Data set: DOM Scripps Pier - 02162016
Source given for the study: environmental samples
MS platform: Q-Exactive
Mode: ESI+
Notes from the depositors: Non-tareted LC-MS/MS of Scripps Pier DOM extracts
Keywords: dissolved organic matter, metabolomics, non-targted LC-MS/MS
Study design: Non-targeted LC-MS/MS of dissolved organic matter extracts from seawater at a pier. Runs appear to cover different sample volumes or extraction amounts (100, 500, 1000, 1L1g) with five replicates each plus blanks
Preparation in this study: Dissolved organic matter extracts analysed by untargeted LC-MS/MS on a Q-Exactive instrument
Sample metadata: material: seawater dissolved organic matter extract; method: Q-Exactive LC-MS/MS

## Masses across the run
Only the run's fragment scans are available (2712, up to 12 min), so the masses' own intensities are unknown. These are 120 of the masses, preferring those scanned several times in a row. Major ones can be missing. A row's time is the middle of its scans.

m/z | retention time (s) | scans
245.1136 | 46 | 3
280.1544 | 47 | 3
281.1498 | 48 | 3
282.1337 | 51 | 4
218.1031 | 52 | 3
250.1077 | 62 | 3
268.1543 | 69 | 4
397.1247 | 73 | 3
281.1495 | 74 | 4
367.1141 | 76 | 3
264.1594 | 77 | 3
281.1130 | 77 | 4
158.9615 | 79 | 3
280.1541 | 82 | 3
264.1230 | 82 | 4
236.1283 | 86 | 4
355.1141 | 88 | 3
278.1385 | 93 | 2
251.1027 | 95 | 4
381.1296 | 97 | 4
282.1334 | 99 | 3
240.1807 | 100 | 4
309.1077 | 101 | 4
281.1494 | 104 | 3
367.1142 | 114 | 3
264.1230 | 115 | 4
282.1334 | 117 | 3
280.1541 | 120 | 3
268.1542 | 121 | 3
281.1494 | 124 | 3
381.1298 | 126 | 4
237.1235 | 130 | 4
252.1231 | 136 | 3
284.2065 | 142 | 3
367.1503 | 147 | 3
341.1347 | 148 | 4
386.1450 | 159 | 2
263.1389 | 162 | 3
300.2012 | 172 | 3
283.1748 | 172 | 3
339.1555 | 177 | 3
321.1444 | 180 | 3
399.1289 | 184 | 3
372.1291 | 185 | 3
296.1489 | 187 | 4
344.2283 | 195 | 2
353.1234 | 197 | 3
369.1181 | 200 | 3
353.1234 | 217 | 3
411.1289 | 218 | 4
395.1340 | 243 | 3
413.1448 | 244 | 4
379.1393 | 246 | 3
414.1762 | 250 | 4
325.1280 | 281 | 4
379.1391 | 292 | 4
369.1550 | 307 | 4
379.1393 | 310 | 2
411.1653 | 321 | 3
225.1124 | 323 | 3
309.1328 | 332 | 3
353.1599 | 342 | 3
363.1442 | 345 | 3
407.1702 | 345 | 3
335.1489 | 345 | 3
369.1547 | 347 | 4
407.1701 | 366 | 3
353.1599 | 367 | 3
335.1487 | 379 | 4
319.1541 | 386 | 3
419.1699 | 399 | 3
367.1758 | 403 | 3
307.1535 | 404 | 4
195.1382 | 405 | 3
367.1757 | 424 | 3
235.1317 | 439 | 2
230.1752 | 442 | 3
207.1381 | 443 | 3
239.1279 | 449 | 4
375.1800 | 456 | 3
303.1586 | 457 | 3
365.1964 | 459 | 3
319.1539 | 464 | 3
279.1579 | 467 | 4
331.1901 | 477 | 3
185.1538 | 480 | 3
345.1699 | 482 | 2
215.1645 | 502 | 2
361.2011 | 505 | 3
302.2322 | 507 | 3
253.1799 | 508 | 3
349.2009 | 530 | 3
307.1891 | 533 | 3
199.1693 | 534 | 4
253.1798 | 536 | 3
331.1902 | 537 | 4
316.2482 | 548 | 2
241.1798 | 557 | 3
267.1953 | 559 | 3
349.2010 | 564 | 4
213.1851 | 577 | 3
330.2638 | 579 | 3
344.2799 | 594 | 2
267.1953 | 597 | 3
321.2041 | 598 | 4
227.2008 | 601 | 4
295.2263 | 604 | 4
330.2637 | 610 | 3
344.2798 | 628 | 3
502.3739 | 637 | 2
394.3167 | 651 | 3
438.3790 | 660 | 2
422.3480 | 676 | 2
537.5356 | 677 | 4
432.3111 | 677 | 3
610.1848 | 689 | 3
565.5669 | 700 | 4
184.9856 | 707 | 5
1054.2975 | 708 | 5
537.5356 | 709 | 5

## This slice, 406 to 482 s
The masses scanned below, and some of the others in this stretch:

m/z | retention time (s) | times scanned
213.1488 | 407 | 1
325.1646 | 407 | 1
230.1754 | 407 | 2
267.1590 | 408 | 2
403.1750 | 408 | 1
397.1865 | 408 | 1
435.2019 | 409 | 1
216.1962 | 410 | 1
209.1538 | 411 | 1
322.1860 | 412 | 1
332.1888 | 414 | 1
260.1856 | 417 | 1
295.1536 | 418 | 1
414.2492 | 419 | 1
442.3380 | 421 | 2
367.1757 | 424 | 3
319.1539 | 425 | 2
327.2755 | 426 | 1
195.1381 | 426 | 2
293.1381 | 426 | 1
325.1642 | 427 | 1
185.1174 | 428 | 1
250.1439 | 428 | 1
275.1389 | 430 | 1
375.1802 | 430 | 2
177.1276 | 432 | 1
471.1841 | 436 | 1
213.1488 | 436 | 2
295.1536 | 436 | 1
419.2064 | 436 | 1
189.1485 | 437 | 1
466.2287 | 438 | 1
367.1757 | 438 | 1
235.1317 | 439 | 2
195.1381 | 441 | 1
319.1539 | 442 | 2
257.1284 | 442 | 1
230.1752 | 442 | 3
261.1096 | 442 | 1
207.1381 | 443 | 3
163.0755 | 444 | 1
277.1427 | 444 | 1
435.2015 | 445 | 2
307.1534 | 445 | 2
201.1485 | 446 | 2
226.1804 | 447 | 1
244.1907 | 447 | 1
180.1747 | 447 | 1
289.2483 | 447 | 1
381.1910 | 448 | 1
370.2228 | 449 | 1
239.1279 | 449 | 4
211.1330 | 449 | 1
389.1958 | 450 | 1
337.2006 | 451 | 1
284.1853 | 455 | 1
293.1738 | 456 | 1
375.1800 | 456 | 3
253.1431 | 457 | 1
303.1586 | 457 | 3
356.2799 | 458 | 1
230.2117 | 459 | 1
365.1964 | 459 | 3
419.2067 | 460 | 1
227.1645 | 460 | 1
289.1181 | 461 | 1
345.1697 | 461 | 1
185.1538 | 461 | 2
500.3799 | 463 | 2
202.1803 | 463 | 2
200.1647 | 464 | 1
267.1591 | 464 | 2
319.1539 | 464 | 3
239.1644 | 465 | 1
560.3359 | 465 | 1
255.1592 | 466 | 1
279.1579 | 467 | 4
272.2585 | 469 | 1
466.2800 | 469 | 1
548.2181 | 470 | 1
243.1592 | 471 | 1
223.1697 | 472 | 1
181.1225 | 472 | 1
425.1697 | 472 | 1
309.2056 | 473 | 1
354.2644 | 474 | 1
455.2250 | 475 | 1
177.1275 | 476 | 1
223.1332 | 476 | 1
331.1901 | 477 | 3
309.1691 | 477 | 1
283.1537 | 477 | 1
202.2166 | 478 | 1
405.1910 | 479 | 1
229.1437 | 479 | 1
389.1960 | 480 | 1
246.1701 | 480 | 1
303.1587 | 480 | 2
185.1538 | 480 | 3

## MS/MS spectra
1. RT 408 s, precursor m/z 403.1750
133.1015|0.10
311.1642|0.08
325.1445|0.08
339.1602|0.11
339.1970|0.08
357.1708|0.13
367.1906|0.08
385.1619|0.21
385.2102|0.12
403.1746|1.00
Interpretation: Tentative composition C20H28NaO7+. Another ion of the same compound would help confirm this.
Peaks:
- 133.1015: C10H13+
- 311.1642: C20H23O3+
- 325.1445: C20H21O4+
- 385.1619: C20H26NaO6+ loss of H2O
- 403.1746: C20H28NaO7+ (precursor)

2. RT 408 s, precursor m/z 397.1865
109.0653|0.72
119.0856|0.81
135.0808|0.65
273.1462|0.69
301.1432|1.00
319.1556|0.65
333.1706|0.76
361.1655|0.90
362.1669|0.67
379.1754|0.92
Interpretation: Tentative composition C20H29O8+.
Peaks:
- 109.0653: C7H9O+
- 119.0856: C9H11+
- 135.0808: C9H11O+
- 301.1432: C18H21O4+
- 319.1556: C18H23O5+ loss of C2H6O3
- 333.1706: C19H25O5+ loss of CH2O2 + H2O
- 361.1655: C20H25O6+ loss of 2 H2O
- 379.1754: C20H27O7+ loss of H2O

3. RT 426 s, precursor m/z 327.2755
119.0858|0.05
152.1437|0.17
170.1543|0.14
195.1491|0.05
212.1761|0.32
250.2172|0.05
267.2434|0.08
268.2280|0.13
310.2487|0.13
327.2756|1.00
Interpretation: C17H35N4O2+; most likely C17H34N4O2 as [M+H]+. No structure assigned.
Peaks:
- 119.0858: C9H11+
- 152.1437: C10H18N+ loss of C7H17N3O2
- 170.1543: C10H20NO+ loss of C7H15N3O
- 195.1491: C11H19N2O+ loss of C6H16N2O
- 212.1761: C11H22N3O+ loss of C6H13NO
- 250.2172: C16H28NO+ loss of CH7N3O
- 267.2434: C16H31N2O+ loss of CH4N2O
- 268.2280: C16H30NO2+ loss of CH5N3
- 310.2487: C17H32N3O2+ loss of NH3
- 327.2756: C17H35N4O2+ (precursor)

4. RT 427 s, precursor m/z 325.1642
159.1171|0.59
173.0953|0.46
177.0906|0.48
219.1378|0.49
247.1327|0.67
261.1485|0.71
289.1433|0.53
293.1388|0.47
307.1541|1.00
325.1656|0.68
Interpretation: C17H25O6+; most likely C17H24O6 as [M+H]+. No structure assigned.
Peaks:
- 159.1171: C12H15+ loss of C5H10O6
- 177.0906: C11H13O2+ loss of C6H12O4
- 219.1378: C14H19O2+ loss of C3H6O4
- 247.1327: C15H19O3+ loss of C2H6O3
- 261.1485: C16H21O3+ loss of CH2O2 + H2O
- 289.1433: C17H21O4+ loss of 2 H2O
- 293.1388: C16H21O5+ loss of CH4O
- 307.1541: C17H23O5+ loss of H2O
- 325.1656: C17H25O6+ (precursor)

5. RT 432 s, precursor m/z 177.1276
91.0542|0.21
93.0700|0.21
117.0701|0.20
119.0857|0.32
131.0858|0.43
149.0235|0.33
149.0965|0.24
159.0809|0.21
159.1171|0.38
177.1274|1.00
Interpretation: Ion formula C12H17O+; adduct and structure open.
Peaks:
- 91.0542: C7H7+ loss of C5H10O
- 93.0700: C7H9+ loss of C5H8O
- 117.0701: C9H9+ loss of C3H8O
- 119.0857: C9H11+ loss of C3H6O
- 131.0858: C10H11+ loss of C2H6O
- 149.0965: C10H13O+ loss of C2H4
- 159.1171: C12H15+ loss of H2O
- 177.1274: C12H17O+ (precursor)

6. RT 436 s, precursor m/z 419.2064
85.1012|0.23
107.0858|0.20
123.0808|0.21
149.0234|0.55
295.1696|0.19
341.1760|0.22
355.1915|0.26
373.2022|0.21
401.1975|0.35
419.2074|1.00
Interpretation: Ion formula C23H31O7+; adduct and structure open.
Peaks:
- 85.1012: C6H13+
- 107.0858: C8H11+
- 123.0808: C8H11O+
- 149.0234: C8H5O3+
- 295.1696: C20H23O2+ loss of C3H8O5
- 341.1760: C21H25O4+ loss of C2H6O3
- 355.1915: C22H27O4+ loss of CH2O2 + H2O
- 373.2022: C22H29O5+ loss of CH2O2
- 401.1975: C23H29O6+ loss of H2O
- 419.2074: C23H31O7+ (precursor)

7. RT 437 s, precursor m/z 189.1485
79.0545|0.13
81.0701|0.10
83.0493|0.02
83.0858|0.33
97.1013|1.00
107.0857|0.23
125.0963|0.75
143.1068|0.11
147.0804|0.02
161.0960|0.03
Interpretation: C10H21O3+; most likely C10H20O3 as [M+H]+. No structure assigned.
Peaks:
- 79.0545: C6H7+
- 81.0701: C6H9+
- 83.0858: C6H11+ loss of C4H10O3
- 97.1013: C7H13+ loss of C3H8O3
- 107.0857: C8H11+
- 125.0963: C8H13O+
- 143.1068: C8H15O2+ loss of C2H6O

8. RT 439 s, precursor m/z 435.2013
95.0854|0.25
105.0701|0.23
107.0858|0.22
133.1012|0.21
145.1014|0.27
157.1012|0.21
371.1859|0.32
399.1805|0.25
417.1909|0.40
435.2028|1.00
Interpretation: Ion formula C23H31O8+; adduct and structure open.
Peaks:
- 95.0854: C7H11+
- 105.0701: C8H9+
- 107.0858: C8H11+
- 133.1012: C10H13+
- 145.1014: C11H13+
- 157.1012: C12H13+
- 371.1859: C22H27O5+ loss of CH2O2 + H2O
- 399.1805: C23H27O6+ loss of 2 H2O
- 417.1909: C23H29O7+ loss of H2O
- 435.2028: C23H31O8+ (precursor)

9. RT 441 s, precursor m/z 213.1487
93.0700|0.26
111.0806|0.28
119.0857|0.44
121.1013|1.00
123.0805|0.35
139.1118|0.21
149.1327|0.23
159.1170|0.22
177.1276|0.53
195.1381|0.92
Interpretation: Level 3: related to the [M+H-H2O]+ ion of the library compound, CC(C)(O)C1CC=C(CCO)C(O)C1, with +CH2O (+30.0106 Da). That gives C12H21O3+. The link is tentative.
Peaks:
- 93.0700: C7H9+ loss of C5H12O3
- 111.0806: C7H11O+ loss of C5H10O2
- 119.0857: C9H11+
- 121.1013: C9H13+ loss of C3H8O3
- 123.0805: C8H11O+ loss of C4H10O2
- 139.1118: C9H15O+ loss of C3H6O2
- 177.1276: C12H17O+ loss of 2 H2O
- 195.1381: C12H19O2+ loss of H2O

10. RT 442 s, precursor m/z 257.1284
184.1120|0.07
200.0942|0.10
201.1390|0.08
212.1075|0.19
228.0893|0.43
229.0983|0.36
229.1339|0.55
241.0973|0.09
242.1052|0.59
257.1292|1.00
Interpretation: Ion formula C15H17N2O2+; adduct and structure open.
Peaks:
- 184.1120: C13H14N+ loss of C2H3NO2
- 200.0942: C12H12N2O+•
- 201.1390: C13H17N2+ loss of C2O2
- 212.1075: C14H14NO+ loss of CH3NO
- 228.0893: C13H12N2O2+•
- 229.0983: C13H13N2O2+ loss of C2H4
- 229.1339: C14H17N2O+ loss of CO
- 241.0973: C14H13N2O2+ loss of CH4
- 242.1052: C14H14N2O2+•
- 257.1292: C15H17N2O2+ (precursor)

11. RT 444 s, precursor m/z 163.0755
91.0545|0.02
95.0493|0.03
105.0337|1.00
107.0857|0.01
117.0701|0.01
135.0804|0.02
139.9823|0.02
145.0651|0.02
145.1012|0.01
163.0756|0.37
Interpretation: Ion formula C10H11O2+; adduct and structure open.
Peaks:
- 105.0337: C7H5O+ loss of C3H6O
- 163.0756: C10H11O2+ (precursor)

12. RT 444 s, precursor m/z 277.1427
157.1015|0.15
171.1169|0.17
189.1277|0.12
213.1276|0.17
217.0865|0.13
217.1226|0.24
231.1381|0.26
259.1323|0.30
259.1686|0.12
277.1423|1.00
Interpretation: Level 3: related to the [M+H]+ ion of Damsin, C=C1C(=O)OC2C1CCC(C)C1CCC(=O)C12C, with +CO (+27.9949 Da). So [M+H]+ of C16H20O4. The scaffold is a hypothesis.
Peaks:
- 157.1015: C12H13+ loss of C4H8O4
- 171.1169: C13H15+ loss of C3H6O4
- 189.1277: C13H17O+ loss of C3H4O3
- 213.1276: C15H17O+ loss of CH2O2 + H2O
- 217.0865: C13H13O3+ loss of C3H8O
- 217.1226: C14H17O2+ loss of C2H4O2
- 231.1381: C15H19O2+ loss of CH2O2
- 259.1323: C16H19O3+ loss of H2O
- 277.1423: C16H21O4+ (precursor)

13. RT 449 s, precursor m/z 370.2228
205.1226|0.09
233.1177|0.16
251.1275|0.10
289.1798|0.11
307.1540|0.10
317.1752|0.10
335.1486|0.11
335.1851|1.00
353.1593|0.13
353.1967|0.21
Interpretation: C19H32NO6+; most likely C19H28O6 as [M+NH4]+. No structure assigned.
Peaks:
- 205.1226: C13H17O2+ loss of C6H15NO4
- 251.1275: C14H19O4+ loss of C5H13NO2
- 289.1798: C18H25O3+
- 307.1540: C17H23O5+
- 317.1752: C19H25O4+ loss of 2 H2O + NH3
- 335.1851: C19H27O5+ loss of H2O + NH3
- 353.1967: C19H29O6+ loss of NH3

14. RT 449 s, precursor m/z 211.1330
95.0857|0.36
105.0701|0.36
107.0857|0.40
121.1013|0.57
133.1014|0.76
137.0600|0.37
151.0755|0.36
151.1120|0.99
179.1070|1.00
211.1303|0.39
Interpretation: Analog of Methyl jasmonate (CCC=CCC1C(=O)CCC1CC(=O)OC); mass difference -14.0157, -CH2. Formula C12H18O3, [M+H]+. The scaffold is a hypothesis.
Peaks:
- 95.0857: C7H11+ loss of C5H8O3
- 105.0701: C8H9+ loss of C4H10O3
- 107.0857: C8H11+ loss of C4H8O3
- 121.1013: C9H13+ loss of C3H6O3
- 133.1014: C10H13+ loss of C2H6O3
- 137.0600: C8H9O2+ loss of C4H10O
- 151.0755: C9H11O2+ loss of C3H8O
- 151.1120: C10H15O+ loss of C2H4O2
- 179.1070: C11H15O2+ loss of CH4O

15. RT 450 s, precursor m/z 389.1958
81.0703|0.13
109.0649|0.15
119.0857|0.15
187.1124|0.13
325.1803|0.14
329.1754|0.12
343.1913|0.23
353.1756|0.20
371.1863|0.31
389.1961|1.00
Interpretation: Ion formula C22H29O6+; adduct and structure open.
Peaks:
- 81.0703: C6H9+
- 109.0649: C7H9O+
- 119.0857: C9H11+
- 187.1124: C13H15O+
- 325.1803: C21H25O3+ loss of CH2O2 + H2O
- 329.1754: C20H25O4+ loss of C2H4O2
- 343.1913: C21H27O4+ loss of CH2O2
- 353.1756: C22H25O4+ loss of 2 H2O
- 371.1863: C22H27O5+ loss of H2O
- 389.1961: C22H29O6+ (precursor)

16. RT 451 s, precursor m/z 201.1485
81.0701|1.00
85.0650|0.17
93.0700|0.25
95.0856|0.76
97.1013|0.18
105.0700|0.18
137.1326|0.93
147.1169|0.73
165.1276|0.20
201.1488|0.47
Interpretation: Level 3: related to FA 12:2;O2, with -CO (-27.9949 Da). So [M+H]+ of C11H20O3. The scaffold is a hypothesis.
Peaks:
- 81.0701: C6H9+ loss of C5H12O3
- 85.0650: C5H9O+ loss of C6H12O2
- 93.0700: C7H9+
- 95.0856: C7H11+ loss of C4H10O3
- 105.0700: C8H9+
- 137.1326: C10H17+ loss of CH2O2 + H2O
- 147.1169: C11H15+ loss of 3 H2O
- 165.1276: C11H17O+ loss of 2 H2O
- 201.1488: C11H21O3+ (precursor)

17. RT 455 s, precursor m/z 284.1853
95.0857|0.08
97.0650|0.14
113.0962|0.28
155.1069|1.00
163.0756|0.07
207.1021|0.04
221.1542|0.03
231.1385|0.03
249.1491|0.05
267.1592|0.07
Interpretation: Ion formula C15H26NO4+; adduct and structure open.
Peaks:
- 95.0857: C7H11+ loss of C8H15NO4
- 97.0650: C6H9O+ loss of C9H17NO3
- 113.0962: C7H13O+ loss of C8H13NO3
- 155.1069: C9H15O2+ loss of C6H11NO2
- 249.1491: C15H21O3+ loss of H2O + NH3
- 267.1592: C15H23O4+ loss of NH3

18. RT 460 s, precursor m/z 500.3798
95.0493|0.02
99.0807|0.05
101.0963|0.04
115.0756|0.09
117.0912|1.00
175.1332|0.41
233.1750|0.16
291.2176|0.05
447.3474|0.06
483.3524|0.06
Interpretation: Likely PPG (8), CC(O)COC(C)COC(C)COC(C)COC(C)COC(C)COC(C)COC(C)CO (C24H50O9, [M+NH4]+).
Ranked candidates for C24H50O9 [M+NH4]+:
- PPG (8), CC(O)COC(C)COC(C)COC(C)COC(C)COC(C)COC(C)COC(C)CO (76%)
- OCCCOCCCOCCCOCCCOCCCOCCCOCCCOCCCO (5%)
- CC(O)COC(C)COC(C)COC(C)COCC(C)OCC(C)OCC(C)OCC(C)O (4%)
- none of these (15%)
Peaks:
- 99.0807: C6H11O+
- 115.0756: C6H11O2+
- 117.0912: C6H13O2+
- 175.1332: C9H19O3+
- 233.1750: C12H25O4+
- 483.3524: C24H51O9+ loss of NH3

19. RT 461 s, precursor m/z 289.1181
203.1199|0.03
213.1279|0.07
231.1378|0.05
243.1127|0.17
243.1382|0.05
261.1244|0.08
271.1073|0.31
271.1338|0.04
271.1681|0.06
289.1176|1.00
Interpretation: C15H17N2O4+; most likely C15H16N2O4 as [M+H]+. No structure assigned.
Peaks:
- 243.1127: C14H15N2O2+ loss of CH2O2
- 261.1244: C14H17N2O3+ loss of CO
- 271.1073: C15H15N2O3+ loss of H2O
- 289.1176: C15H17N2O4+ (precursor)

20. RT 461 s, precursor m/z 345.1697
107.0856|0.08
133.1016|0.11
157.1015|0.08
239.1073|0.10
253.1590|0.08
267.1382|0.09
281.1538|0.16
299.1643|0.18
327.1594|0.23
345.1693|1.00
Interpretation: Ion formula C20H25O5+; adduct and structure open.
Peaks:
- 107.0856: C8H11+
- 133.1016: C10H13+
- 157.1015: C12H13+ loss of C8H12O5
- 239.1073: C16H15O2+ loss of C4H10O3
- 253.1590: C18H21O+ loss of C2H4O4
- 267.1382: C18H19O2+ loss of C2H6O3
- 281.1538: C19H21O2+ loss of CH2O2 + H2O
- 299.1643: C19H23O3+ loss of CH2O2
- 327.1594: C20H23O4+ loss of H2O
- 345.1693: C20H25O5+ (precursor)

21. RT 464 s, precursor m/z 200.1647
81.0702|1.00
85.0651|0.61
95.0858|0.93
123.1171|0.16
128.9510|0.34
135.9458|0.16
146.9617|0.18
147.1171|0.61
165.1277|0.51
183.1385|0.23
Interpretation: Ion formula C11H22NO2+; adduct and structure open.
Peaks:
- 81.0702: C6H9+ loss of C5H13NO2
- 85.0651: C5H9O+ loss of C6H13NO
- 95.0858: C7H11+ loss of C4H11NO2
- 123.1171: C9H15+ loss of C2H7NO2
- 147.1171: C11H15+ loss of 2 H2O + NH3
- 165.1277: C11H17O+ loss of H2O + NH3
- 183.1385: C11H19O2+ loss of NH3

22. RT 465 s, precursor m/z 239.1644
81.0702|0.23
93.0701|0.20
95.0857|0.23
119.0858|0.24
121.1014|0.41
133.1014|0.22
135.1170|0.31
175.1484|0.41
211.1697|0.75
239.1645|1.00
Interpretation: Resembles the [M+H-H2O]+ spectrum of 5-hydroxyculmorin (CC1(C)C(O)CCC2(C)C3C(O)CC2(C)C(O)C31, m/z 237.1849); the precursor differs by +O -CH2. That gives C14H23O3+. The link is tentative.
Peaks:
- 81.0702: C6H9+ loss of C8H14O3
- 93.0701: C7H9+ loss of C7H14O3
- 95.0857: C7H11+ loss of C7H12O3
- 119.0858: C9H11+ loss of C5H12O3
- 121.1014: C9H13+ loss of C5H10O3
- 133.1014: C10H13+ loss of C4H10O3
- 135.1170: C10H15+ loss of C4H8O3
- 175.1484: C13H19+ loss of CH2O2 + H2O
- 239.1645: C14H23O3+ (precursor)

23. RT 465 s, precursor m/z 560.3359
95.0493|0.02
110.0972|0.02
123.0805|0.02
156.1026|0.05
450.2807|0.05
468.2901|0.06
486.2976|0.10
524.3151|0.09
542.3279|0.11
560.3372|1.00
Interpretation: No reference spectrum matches. No formula scored well. Precursor loses 2 H2O to 524.3151. Low-mass fragments fit 156.1026 C8H14NO2+, 123.0805 C8H11O+, 110.0972 C7H12N+, 95.0493 C6H7O+.

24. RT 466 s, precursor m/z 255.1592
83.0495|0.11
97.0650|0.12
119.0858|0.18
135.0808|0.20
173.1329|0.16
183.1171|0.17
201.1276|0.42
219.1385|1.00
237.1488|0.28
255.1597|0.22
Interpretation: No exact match. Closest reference: Isolactarorufin, CC1(C)CC2C(C1)C(C)(O)C13CC1(COC3=O)C2O ([M+H]+ 267.1591), shifted by -12.0000 (-C). That gives C14H22O4 ([M+H]+). The formula is firmer than the structure.
Peaks:
- 119.0858: C9H11+ loss of C5H12O4
- 135.0808: C9H11O+ loss of C5H12O3
- 173.1329: C13H17+
- 183.1171: C14H15+
- 201.1276: C14H17O+ loss of 3 H2O
- 219.1385: C14H19O2+ loss of 2 H2O
- 237.1488: C14H21O3+ loss of H2O
- 255.1597: C14H23O4+ (precursor)

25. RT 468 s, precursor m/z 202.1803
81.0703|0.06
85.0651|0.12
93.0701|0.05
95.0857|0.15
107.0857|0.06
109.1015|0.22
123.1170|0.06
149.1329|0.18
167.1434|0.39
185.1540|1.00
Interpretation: Ion formula C11H24NO2+; adduct and structure open.
Peaks:
- 81.0703: C6H9+
- 85.0651: C5H9O+ loss of C6H15NO
- 93.0701: C7H9+
- 95.0857: C7H11+
- 107.0857: C8H11+
- 109.1015: C8H13+
- 123.1170: C9H15+
- 149.1329: C11H17+ loss of 2 H2O + NH3
- 167.1434: C11H19O+ loss of H2O + NH3
- 185.1540: C11H21O2+ loss of NH3

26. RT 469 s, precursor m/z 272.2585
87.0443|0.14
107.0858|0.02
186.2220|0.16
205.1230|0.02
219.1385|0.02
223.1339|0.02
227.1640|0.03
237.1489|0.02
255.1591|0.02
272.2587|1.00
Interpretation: Ion formula C16H34NO2+; adduct and structure open. This scan alone may not settle the call.
Ranked candidates for C16H34NO2 [M]+:
- 3-carboxypropyl-decyl-dimethylazanium, CCCCCCCCCC[N+](C)(C)CCCC(=O)O (32%)
- 2-acetyloxyethyl-decyl-dimethylazanium, CCCCCCCCCC[N+](C)(C)CCOC(C)=O (3%)
- none of these (65%)
Peaks:
- 87.0443: C4H7O2+ loss of C12H27N
- 107.0858: C8H11+
- 186.2220: C12H28N+ loss of C4H6O2
- 272.2587: C16H34NO2+ (precursor)

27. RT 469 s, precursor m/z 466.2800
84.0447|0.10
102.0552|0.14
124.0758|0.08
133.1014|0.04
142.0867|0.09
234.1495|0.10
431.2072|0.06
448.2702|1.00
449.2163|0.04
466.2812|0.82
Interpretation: Ion formula C25H40NO7+; adduct and structure open.
Peaks:
- 84.0447: C4H6NO+
- 102.0552: C4H8NO2+
- 124.0758: C7H10NO+
- 142.0867: C7H12NO2+
- 234.1495: C14H20NO2+
- 448.2702: C25H38NO6+ loss of H2O
- 466.2812: C25H40NO7+ (precursor)

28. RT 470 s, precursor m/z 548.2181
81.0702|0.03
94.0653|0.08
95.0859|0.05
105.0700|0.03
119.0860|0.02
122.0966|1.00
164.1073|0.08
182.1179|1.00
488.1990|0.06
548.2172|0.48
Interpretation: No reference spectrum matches. Formula candidates: C20H38NO16+, score 0.65; C24H40NO9P2+, score 0.26. Assuming C20H38NO16+: fragment formulas: 488.1990 C18H34NO14+, 182.1179 C10H16NO2+, 164.1073 C10H14NO+, 122.0966 C8H12N+, 95.0859 C7H11+, 94.0653 C6H8N+.

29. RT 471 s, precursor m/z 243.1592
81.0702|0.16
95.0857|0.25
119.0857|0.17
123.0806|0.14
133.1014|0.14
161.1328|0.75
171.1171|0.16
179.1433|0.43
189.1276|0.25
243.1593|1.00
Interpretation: C13H23O4+; most likely C13H22O4 as [M+H]+. No structure assigned.
Peaks:
- 81.0702: C6H9+ loss of C7H14O4
- 95.0857: C7H11+ loss of C6H12O4
- 119.0857: C9H11+
- 123.0806: C8H11O+ loss of C5H12O3
- 133.1014: C10H13+
- 161.1328: C12H17+
- 171.1171: C13H15+
- 179.1433: C12H19O+ loss of CH2O2 + H2O
- 189.1276: C13H17O+ loss of 3 H2O
- 243.1593: C13H23O4+ (precursor)

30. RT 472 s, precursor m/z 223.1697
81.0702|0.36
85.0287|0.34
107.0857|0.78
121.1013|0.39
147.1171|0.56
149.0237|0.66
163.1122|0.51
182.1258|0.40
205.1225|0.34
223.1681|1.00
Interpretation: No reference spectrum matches. No formula scored well. Low-mass fragments fit 163.1122 C11H15O+, 147.1171 C11H15+, 121.1013 C9H13+, 107.0857 C8H11+, 85.0287 C4H5O2+, 81.0702 C6H9+.

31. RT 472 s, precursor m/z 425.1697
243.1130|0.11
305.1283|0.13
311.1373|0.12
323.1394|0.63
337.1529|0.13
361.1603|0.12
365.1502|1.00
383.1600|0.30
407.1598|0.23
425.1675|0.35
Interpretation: C23H25N2O6+; most likely C23H24N2O6 as [M+H]+. No structure assigned.
Peaks:
- 243.1130: C14H15N2O2+ loss of C9H10O4
- 305.1283: C19H17N2O2+ loss of C4H8O4
- 311.1373: C15H21NO6+•
- 323.1394: C19H19N2O3+ loss of C4H6O3
- 365.1502: C21H21N2O4+ loss of C2H4O2
- 383.1600: C21H23N2O5+ loss of C2H2O
- 407.1598: C23H23N2O5+ loss of H2O
- 425.1675: C23H25N2O6+ (precursor)

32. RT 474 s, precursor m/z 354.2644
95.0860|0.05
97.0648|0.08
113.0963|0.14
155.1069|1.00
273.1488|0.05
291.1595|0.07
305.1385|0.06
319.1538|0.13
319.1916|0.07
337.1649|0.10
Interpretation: C20H36NO4+; most likely C20H32O4 as [M+NH4]+. No structure assigned.
Peaks:
- 95.0860: C7H11+
- 97.0648: C6H9O+
- 113.0963: C7H13O+
- 155.1069: C9H15O2+ loss of C11H21NO2

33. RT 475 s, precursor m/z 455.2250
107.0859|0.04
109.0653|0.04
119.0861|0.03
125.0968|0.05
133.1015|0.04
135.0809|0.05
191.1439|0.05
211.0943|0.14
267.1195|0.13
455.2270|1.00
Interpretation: Tentative composition C21H36NaO9+.
Peaks:
- 107.0859: C8H11+
- 109.0653: C7H9O+
- 119.0861: C9H11+
- 125.0968: C8H13O+
- 133.1015: C10H13+
- 135.0809: C9H11O+
- 191.1439: C13H19O+
- 211.0943: C9H16NaO4+
- 455.2270: C21H36NaO9+ (precursor)

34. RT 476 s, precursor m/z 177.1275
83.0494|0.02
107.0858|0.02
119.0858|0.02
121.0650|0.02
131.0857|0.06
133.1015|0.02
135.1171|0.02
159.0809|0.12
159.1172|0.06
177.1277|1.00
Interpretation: Ion formula C12H17O+; adduct and structure open.
Peaks:
- 83.0494: C5H7O+ loss of C7H10
- 107.0858: C8H11+ loss of C4H6O
- 119.0858: C9H11+ loss of C3H6O
- 121.0650: C8H9O+ loss of C4H8
- 131.0857: C10H11+ loss of C2H6O
- 133.1015: C10H13+ loss of C2H4O
- 135.1171: C10H15+ loss of C2H2O
- 159.1172: C12H15+ loss of H2O
- 177.1277: C12H17O+ (precursor)

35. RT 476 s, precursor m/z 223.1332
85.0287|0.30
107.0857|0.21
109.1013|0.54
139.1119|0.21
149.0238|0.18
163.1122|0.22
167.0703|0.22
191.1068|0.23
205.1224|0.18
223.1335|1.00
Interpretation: Ion formula C13H19O3+; adduct and structure open.
Peaks:
- 85.0287: C4H5O2+ loss of C9H14O
- 107.0857: C8H11+ loss of C5H8O3
- 109.1013: C8H13+ loss of C5H6O3
- 139.1119: C9H15O+ loss of C4H4O2
- 163.1122: C11H15O+ loss of C2H4O2
- 167.0703: C9H11O3+ loss of C4H8
- 191.1068: C12H15O2+ loss of CH4O
- 205.1224: C13H17O2+ loss of H2O
- 223.1335: C13H19O3+ (precursor)

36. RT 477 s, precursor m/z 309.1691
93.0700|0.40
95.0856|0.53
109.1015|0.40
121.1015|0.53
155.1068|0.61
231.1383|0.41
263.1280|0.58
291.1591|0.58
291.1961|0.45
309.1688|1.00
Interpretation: Tentative composition C17H25O5+.
Peaks:
- 93.0700: C7H9+
- 95.0856: C7H11+
- 109.1015: C8H13+
- 121.1015: C9H13+ loss of C8H12O5
- 155.1068: C9H15O2+ loss of C8H10O3
- 231.1383: C15H19O2+ loss of C2H6O3
- 263.1280: C15H19O4+ loss of C2H6O
- 291.1591: C17H23O4+ loss of H2O
- 309.1688: C17H25O5+ (precursor)

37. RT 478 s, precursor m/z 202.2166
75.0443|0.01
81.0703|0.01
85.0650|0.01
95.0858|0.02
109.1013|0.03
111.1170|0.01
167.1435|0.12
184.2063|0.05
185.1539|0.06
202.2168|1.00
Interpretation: C12H28NO+; most likely C12H27NO as [M+H]+. No structure assigned.

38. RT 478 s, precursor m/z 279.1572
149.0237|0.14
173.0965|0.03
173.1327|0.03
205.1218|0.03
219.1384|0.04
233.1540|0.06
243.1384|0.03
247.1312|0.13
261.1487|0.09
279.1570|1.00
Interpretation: Tentative composition C14H24NaO4+. This scan alone may not settle the call.
Peaks:
- 173.0965: C12H13O+
- 173.1327: C13H17+
- 205.1218: C13H17O2+
- 219.1384: C14H19O2+
- 247.1312: C13H20NaO3+ loss of CH4O
- 279.1570: C14H24NaO4+ (precursor)

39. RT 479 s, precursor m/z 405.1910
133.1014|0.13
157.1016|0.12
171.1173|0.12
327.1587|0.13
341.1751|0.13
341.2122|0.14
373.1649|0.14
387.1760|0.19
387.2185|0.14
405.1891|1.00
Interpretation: Ion formula C22H29O7+; adduct and structure open.
Peaks:
- 133.1014: C10H13+
- 157.1016: C12H13+
- 171.1173: C13H15+
- 327.1587: C20H23O4+ loss of C2H6O3
- 341.1751: C21H25O4+ loss of CH2O2 + H2O
- 373.1649: C21H25O6+ loss of CH4O
- 405.1891: C22H29O7+ (precursor)

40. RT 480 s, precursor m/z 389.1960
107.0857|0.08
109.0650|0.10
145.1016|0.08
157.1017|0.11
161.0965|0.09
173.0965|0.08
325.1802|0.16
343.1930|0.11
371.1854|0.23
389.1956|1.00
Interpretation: C22H29O6+; most likely C22H28O6 as [M+H]+. No structure assigned.
Ranked candidates for C22H28O6 [M+H]+:
- Quassin, COC1=CC(C)C2CC3OC(=O)CC4C(C)=C(OC)C(=O)C(C2(C)C1=O)C34C (45%)
- CCOC1C2(C(C)C)OC2C2OC23C2(C)CCC4=C(COC4=O)C2CC2OC213 (5%)
- CC(C)C1(C)CC2OC23C2(C)CCC4=C(COC4=O)C2CC2OC23C1(O)C=O (5%)
- COC1=CC(C)C2CC3OC(=O)C=C4C(C)C5OCOC5C(C43C)C2(C)C1=O (4%)
- none of these (41%)
Peaks:
- 107.0857: C8H11+
- 109.0650: C7H9O+
- 145.1016: C11H13+
- 157.1017: C12H13+
- 161.0965: C11H13O+
- 173.0965: C12H13O+
- 325.1802: C21H25O3+ loss of CH2O2 + H2O
- 371.1854: C22H27O5+ loss of H2O
- 389.1956: C22H29O6+ (precursor)

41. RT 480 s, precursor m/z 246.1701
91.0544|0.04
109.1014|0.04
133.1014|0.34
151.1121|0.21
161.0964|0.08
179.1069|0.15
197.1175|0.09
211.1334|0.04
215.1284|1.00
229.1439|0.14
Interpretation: Ion formula C12H24NO4+; adduct and structure open.
Peaks:
- 91.0544: C7H7+
- 109.1014: C8H13+ loss of C4H11NO4
- 133.1014: C10H13+
- 151.1121: C10H15O+
- 161.0964: C11H13O+
- 179.1069: C11H15O2+
- 197.1175: C11H17O3+
- 211.1334: C12H19O3+ loss of H2O + NH3
- 215.1284: C11H19O4+ loss of CH5N
- 229.1439: C12H21O4+ loss of NH3

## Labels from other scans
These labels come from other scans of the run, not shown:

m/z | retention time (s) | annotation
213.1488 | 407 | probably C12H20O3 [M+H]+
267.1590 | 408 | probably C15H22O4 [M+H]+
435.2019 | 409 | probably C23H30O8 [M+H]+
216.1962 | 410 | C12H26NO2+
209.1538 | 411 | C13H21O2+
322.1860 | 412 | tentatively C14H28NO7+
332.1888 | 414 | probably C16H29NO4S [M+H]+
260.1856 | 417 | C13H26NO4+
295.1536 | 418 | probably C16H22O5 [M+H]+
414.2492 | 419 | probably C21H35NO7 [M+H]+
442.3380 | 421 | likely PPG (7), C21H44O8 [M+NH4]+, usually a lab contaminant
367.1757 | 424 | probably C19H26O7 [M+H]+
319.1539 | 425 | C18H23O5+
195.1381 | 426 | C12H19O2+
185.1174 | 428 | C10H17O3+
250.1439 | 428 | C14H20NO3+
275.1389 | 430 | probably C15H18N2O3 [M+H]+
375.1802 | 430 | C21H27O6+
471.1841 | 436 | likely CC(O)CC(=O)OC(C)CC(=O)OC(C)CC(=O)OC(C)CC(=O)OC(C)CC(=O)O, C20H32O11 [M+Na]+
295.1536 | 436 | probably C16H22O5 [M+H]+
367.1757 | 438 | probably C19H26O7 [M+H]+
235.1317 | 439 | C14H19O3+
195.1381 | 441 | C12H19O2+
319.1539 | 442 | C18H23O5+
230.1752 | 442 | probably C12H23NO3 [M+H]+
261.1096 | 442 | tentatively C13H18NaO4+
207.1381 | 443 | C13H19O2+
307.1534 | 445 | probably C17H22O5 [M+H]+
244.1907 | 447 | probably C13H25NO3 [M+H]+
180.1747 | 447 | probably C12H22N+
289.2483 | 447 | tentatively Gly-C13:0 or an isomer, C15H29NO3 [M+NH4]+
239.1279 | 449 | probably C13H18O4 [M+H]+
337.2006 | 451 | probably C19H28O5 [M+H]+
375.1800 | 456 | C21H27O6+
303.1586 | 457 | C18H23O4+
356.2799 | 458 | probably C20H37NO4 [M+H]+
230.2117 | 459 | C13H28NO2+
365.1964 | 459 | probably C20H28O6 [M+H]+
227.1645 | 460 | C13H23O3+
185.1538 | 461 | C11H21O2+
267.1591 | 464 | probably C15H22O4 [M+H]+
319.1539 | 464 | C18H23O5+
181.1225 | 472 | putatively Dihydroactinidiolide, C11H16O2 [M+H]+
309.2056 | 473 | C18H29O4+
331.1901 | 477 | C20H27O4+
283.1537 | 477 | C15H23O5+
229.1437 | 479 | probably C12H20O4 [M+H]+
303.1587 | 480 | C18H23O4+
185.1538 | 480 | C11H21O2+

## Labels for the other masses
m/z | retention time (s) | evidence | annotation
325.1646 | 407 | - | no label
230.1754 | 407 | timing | probably [M+NH4]+ of the molecule that gives 213.1488 (C12H20O3)
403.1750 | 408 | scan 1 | tentatively C20H28NaO7+
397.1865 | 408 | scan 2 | tentatively C20H29O8+
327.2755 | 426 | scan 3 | probably C17H34N4O2 [M+H]+
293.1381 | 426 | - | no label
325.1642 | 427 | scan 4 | probably C17H24O6 [M+H]+
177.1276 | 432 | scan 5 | C12H17O+
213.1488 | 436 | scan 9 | C12H21O3+
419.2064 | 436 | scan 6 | C23H31O7+
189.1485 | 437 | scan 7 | probably C10H20O3 [M+H]+
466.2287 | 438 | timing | probably [M+NH4]+ of the molecule that gives 471.1841 (C20H32O11)
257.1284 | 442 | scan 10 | C15H17N2O2+
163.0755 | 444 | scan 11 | C10H11O2+
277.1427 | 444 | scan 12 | probably C16H20O4 [M+H]+
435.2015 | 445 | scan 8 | C23H31O8+
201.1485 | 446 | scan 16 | probably C11H20O3 [M+H]+
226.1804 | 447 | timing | probably [M+H-H2O]+ of the molecule that gives 244.1907 (C13H25NO3)
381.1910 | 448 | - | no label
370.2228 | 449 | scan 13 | probably C19H28O6 [M+NH4]+
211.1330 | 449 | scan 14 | probably C12H18O3 [M+H]+
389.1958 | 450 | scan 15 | C22H29O6+
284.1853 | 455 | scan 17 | C15H26NO4+
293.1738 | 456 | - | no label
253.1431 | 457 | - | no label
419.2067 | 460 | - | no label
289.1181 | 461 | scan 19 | probably C15H16N2O4 [M+H]+
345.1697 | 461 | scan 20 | C20H25O5+
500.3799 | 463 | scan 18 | likely PPG (8), C24H50O9 [M+NH4]+, usually a lab contaminant
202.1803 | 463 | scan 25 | C11H24NO2+
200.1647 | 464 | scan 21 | C11H22NO2+
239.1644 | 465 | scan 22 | C14H23O3+
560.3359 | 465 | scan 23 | no label
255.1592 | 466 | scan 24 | probably C14H22O4 [M+H]+
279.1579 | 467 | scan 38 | tentatively C14H24NaO4+
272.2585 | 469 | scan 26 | probably C16H34NO2+
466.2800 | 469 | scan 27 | C25H40NO7+
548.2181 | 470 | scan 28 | no label
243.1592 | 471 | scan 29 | probably C13H22O4 [M+H]+
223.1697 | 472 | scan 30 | no label
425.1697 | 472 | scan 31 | probably C23H24N2O6 [M+H]+
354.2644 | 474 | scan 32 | probably C20H32O4 [M+NH4]+
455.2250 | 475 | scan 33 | tentatively C21H36NaO9+
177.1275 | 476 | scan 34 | C12H17O+
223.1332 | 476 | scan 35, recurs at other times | C13H19O3+ (perhaps background, or a peak's tail)
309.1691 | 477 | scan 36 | tentatively C17H25O5+
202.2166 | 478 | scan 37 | probably C12H27NO [M+H]+
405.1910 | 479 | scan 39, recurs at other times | C22H29O7+ (perhaps background, or a peak's tail)
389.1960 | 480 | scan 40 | probably C22H28O6 [M+H]+
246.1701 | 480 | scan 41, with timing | probably [M+NH4]+ of the molecule that gives 229.1437 (C12H20O4)

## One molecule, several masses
- At 407 s, 2 masses probably come from one molecule, C12H20O3: 213.1488 [M+H]+ and 230.1754 [M+NH4]+.
- At 436 s, 2 masses probably come from one molecule, likely CC(O)CC(=O)OC(C)CC(=O)OC(C)CC(=O)OC(C)CC(=O)OC(C)CC(=O)O (C20H32O11): 471.1841 [M+Na]+ and 466.2287 [M+NH4]+.
- At 447 s, 2 masses probably come from one molecule, C13H25NO3: 244.1907 [M+H]+ and 226.1804 [M+H-H2O]+.
- At 479 s, 2 masses probably come from one molecule, C12H20O4: 229.1437 [M+H]+ and 246.1701 [M+NH4]+.